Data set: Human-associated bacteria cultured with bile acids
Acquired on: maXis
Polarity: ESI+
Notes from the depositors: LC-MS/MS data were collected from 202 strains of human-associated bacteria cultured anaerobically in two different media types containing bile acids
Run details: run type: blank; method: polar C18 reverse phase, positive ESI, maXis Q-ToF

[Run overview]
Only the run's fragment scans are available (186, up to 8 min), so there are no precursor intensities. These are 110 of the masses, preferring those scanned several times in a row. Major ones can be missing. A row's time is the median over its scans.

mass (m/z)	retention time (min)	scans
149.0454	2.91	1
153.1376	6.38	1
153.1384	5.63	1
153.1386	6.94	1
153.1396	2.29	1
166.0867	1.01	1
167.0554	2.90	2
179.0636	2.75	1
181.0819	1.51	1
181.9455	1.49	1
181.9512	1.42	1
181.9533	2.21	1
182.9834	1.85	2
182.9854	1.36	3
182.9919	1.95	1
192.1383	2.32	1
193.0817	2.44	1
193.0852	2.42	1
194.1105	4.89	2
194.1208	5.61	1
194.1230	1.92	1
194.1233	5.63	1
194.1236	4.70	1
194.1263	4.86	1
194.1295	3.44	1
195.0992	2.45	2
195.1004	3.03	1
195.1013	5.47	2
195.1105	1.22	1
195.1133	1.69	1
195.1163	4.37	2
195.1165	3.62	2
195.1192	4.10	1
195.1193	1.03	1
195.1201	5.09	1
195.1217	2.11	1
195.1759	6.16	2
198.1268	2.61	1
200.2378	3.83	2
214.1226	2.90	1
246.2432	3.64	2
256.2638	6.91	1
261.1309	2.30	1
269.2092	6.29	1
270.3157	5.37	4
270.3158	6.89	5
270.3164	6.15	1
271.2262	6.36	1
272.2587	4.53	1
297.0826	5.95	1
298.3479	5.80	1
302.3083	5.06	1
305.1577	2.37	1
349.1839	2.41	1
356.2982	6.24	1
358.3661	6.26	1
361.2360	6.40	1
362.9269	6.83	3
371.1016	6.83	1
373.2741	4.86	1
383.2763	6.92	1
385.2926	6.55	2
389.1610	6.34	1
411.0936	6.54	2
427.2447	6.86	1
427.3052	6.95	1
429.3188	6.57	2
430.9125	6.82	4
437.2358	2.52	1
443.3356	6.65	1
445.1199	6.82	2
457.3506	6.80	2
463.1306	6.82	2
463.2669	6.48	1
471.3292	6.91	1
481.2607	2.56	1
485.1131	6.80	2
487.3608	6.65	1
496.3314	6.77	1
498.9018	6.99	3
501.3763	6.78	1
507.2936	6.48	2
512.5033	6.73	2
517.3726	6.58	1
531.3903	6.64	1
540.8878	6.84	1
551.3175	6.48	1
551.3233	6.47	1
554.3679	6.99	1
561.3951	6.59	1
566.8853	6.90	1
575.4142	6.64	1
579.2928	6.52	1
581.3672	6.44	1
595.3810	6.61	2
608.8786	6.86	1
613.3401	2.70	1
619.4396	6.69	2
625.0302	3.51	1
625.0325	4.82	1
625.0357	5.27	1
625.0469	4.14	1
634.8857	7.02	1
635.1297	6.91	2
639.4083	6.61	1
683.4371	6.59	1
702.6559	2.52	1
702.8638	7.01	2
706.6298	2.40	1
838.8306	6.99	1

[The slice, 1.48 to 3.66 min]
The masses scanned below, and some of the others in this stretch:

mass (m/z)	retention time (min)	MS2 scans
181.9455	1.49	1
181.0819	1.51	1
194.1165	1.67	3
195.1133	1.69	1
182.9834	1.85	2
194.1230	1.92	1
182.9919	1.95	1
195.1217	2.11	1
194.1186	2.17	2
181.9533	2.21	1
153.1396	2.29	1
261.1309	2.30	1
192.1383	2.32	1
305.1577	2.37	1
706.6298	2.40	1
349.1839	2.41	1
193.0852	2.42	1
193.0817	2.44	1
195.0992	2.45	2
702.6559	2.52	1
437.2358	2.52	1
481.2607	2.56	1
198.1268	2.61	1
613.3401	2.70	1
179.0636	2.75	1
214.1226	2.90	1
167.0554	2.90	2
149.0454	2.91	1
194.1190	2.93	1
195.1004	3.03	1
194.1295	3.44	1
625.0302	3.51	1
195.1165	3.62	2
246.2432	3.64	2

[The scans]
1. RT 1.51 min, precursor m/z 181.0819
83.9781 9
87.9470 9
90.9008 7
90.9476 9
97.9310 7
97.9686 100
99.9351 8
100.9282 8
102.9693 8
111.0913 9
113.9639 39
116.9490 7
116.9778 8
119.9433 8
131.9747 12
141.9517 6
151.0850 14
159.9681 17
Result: Reads as inorganic or metal-containing ion. A better scan would help confirm this.

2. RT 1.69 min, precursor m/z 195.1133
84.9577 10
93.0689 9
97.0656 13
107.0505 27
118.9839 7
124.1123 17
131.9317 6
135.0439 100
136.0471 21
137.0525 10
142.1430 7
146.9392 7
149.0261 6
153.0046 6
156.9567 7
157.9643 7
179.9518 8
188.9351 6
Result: Ion C10H15N2O2+, likely [M+H]+ of C10H14N2O2; structure open.
Annotated peaks:
93.0689 = C7H9+
97.0656 = C6H9O+ (loss of C4H6N2O)
124.1123 = C8H14N+ (loss of C2HNO2)
135.0439 = C8H7O2+ (loss of C2H8N2)

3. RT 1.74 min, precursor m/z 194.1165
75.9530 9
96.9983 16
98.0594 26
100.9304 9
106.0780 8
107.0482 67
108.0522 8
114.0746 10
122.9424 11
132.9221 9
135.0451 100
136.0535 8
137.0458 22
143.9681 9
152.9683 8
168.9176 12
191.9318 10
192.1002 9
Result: Composition C11H16NO2+; not identified further. A better scan would help confirm this.

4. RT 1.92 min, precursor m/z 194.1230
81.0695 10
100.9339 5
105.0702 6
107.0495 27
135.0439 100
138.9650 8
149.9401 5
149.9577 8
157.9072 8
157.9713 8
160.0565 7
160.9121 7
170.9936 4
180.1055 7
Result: No annotation.

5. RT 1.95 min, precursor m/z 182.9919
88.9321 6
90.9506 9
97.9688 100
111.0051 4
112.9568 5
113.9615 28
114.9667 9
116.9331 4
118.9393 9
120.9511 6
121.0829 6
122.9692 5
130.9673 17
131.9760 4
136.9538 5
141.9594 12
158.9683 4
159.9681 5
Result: Reads as inorganic or metal-containing ion.

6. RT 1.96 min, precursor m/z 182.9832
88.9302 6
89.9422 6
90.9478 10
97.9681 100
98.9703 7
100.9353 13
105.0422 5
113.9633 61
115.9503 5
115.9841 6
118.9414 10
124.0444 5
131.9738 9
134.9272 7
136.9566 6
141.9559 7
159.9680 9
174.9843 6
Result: Reads as inorganic or metal-containing ion.

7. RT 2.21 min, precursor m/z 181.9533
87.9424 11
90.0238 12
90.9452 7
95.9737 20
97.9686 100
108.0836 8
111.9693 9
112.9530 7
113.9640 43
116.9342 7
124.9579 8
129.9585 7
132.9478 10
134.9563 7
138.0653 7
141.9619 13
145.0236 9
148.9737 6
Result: Reads as inorganic or metal-containing ion.

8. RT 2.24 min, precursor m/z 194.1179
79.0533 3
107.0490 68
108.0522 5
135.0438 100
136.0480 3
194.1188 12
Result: Composition C11H16NO2+; not identified further. A better scan would help confirm this.
Annotated peaks:
107.0490 = C7H7O+ (loss of C4H9NO)
135.0438 = C8H7O2+ (loss of C3H9N)
194.1188 = C11H16NO2+ precursor

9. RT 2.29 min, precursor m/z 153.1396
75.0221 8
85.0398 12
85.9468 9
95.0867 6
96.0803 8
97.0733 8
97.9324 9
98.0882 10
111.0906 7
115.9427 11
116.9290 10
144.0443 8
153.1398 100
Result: Composition C9H17N2+; not identified further. A better scan would help confirm this.

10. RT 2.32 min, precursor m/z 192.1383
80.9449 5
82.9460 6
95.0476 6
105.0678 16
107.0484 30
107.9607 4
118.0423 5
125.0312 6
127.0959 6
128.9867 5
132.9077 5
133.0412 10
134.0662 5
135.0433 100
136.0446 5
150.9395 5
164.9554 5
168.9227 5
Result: Composition C12H18NO+; not identified further. A better scan would help confirm this. Some main peaks are unassigned, so the spectrum may be mixed.

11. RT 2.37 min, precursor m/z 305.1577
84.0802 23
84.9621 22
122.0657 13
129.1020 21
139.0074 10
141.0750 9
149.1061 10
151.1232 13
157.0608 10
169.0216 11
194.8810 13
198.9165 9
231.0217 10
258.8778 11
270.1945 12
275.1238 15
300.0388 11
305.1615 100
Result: Small ions: 157.0608 C6H9N2O3+, 151.1232 C9H15N2+, 84.0802 C5H10N+.

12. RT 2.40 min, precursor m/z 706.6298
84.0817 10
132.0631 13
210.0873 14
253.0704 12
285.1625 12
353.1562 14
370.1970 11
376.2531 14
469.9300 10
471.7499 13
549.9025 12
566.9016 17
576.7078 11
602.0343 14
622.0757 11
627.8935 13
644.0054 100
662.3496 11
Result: Small ions: 84.0817 C5H10N+.

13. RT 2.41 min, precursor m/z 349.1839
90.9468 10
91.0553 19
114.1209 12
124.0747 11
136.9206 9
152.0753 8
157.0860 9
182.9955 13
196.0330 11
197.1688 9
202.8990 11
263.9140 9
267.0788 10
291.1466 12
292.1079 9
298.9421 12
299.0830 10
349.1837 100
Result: Ion formula probably C18H23F2N4O+. A better scan would help confirm this.

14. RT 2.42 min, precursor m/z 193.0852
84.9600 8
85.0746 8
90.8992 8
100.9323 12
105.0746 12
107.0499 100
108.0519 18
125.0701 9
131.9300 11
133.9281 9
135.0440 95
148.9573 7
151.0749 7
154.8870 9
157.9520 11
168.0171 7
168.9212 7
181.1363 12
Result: Composition C11H13O3+; not identified further. A better scan would help confirm this.
Ranked candidates for C11H12O3 [M+H]+:
Piperonyl acetone, CC(=O)CCc1ccc2c(c1)OCO2: 25%
2,2-dimethyl-4H-1,3-benzodioxine-6-carbaldehyde, CC1(C)OCc2cc(C=O)ccc2O1: 3%
2,2-dimethyl-5-phenyl-1,3-dioxolan-4-one, CC1(C)OC(=O)C(c2ccccc2)O1: 3%
something else: 69%
Annotated peaks:
107.0499 = C7H7O+ (loss of C4H6O2)
135.0440 = C8H7O2+ (loss of C3H6O)
151.0749 = C9H11O2+ (loss of C2H2O)

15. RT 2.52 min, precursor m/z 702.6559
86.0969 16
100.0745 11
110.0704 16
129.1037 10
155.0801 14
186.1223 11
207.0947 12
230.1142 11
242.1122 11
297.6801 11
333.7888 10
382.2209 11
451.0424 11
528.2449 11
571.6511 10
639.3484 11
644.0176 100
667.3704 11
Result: Small ions: 110.0704 C5H8N3+, 86.0969 C5H12N+.

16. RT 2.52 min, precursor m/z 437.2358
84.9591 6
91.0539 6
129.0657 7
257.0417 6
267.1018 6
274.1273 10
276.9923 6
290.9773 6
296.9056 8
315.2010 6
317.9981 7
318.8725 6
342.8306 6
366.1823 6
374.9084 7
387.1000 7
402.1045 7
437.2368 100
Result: Ion formula probably C19H34N4NaO6+. This ion alone may not settle the call.

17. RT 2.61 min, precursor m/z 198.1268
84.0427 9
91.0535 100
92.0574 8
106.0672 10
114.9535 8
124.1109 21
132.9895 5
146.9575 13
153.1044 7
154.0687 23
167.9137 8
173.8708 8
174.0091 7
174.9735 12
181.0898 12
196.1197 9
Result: Composition C14H16N+; not identified further. A better scan would help confirm this.
Annotated peaks:
91.0535 = C7H7+

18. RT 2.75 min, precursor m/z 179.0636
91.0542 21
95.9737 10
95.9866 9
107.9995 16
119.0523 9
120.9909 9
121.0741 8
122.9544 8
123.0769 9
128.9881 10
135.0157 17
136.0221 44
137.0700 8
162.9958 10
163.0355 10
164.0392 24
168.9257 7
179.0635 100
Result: Ion formula probably C9H11N2S+. The call may need more than this one scan.

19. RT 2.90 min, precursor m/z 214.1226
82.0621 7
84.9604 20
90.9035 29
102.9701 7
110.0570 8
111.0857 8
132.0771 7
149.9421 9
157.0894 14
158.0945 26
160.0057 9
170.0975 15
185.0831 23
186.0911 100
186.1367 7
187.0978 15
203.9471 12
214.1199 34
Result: Ion C14H16NO+, likely [M+H]+ of C14H15NO; structure open.
Annotated peaks:
157.0894 = C11H11N+•
185.0831 = C12H11NO+•
186.0911 = C12H12NO+ (loss of C2H4)

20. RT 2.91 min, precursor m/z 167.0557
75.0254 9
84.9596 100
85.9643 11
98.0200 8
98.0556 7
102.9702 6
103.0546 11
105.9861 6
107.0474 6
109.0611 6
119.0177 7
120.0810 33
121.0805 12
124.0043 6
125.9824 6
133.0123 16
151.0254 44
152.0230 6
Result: Not annotated.

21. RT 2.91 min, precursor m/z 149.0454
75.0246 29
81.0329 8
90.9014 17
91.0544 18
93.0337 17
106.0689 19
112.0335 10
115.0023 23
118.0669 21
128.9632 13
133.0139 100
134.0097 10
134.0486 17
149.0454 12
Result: Composition C5H9O5+; not identified further. A better scan would help confirm this. Some main peaks are unassigned, so the spectrum may be mixed.

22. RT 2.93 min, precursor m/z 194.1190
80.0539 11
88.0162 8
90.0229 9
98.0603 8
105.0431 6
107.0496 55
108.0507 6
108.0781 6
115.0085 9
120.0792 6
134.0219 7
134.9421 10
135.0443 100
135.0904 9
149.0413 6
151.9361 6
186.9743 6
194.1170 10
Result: Mass differences fit C3H9N to 135.0443. Small ions: 107.0496 C7H7O+, 98.0603 C5H8NO+.

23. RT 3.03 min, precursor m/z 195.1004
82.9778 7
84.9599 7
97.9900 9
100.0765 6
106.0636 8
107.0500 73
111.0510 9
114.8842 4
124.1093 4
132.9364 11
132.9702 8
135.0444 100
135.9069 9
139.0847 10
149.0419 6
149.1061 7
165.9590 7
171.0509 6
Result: Ion C11H15O3+, likely [M+H]+ of C11H14O3; structure open. A better scan would help confirm this.
Annotated peaks:
107.0500 = C7H7O+ (loss of C4H8O2)
135.0444 = C8H7O2+ (loss of C3H8O)

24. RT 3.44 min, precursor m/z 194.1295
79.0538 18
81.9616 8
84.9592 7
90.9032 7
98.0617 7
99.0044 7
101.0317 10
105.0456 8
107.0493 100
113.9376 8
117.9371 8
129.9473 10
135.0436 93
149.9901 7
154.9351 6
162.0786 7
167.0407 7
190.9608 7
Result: Ion formula probably C10H16N3O+. The call may need more than this one scan.
Ranked candidates for C10H15N3O [M+H]+:
Guanoxyfen, N=C(N)NCCCOc1ccccc1: 24%
N-[2-(1H-imidazol-5-yl)ethyl]-3-methylbut-2-enamide, CC(C)=CC(=O)NCCc1cnc[nH]1: 6%
something else: 70%
Annotated peaks:
79.0538 = C6H7+
105.0456 = C6H5N2+ (loss of C4H11NO)
107.0493 = C7H7O+ (loss of C3H9N3)

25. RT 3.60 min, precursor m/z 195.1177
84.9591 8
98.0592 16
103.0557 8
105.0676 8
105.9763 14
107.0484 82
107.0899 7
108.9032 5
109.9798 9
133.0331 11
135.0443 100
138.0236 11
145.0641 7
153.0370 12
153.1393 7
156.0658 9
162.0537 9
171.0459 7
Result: Not annotated.

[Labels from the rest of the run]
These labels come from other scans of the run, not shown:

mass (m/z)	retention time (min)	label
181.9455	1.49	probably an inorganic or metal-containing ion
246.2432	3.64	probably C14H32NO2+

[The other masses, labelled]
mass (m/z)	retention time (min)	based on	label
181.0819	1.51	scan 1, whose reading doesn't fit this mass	not assigned
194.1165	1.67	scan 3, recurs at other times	probably C11H16NO2+ (perhaps background, or a peak's tail)
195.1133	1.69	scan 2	probably C10H14N2O2 [M+H]+
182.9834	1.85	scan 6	probably an inorganic or metal-containing ion
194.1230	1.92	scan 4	not assigned
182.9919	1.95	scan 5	probably an inorganic or metal-containing ion
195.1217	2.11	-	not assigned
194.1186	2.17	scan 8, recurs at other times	probably C11H16NO2+ (perhaps background, or a peak's tail)
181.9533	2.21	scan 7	probably an inorganic or metal-containing ion
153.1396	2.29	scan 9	probably C9H17N2+
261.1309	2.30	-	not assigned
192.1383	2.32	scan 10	probably C12H18NO+ (the spectrum may be mixed)
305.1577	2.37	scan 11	not assigned
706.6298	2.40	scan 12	not assigned
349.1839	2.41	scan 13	tentatively C18H23F2N4O+
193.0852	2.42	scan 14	probably C11H13O3+
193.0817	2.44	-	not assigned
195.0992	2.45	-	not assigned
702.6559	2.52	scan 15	not assigned
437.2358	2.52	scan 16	tentatively C19H34N4NaO6+
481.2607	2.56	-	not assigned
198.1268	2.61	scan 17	probably C14H16N+
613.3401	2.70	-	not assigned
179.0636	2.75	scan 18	tentatively C9H11N2S+
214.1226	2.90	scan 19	probably C14H15NO [M+H]+
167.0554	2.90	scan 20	not assigned
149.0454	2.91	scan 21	probably C5H9O5+ (the spectrum may be mixed)
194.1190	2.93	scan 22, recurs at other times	not assigned (perhaps background, or a peak's tail)
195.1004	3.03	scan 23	probably C11H14O3 [M+H]+
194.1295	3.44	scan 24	tentatively C10H16N3O+
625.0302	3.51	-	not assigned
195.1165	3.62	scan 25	not assigned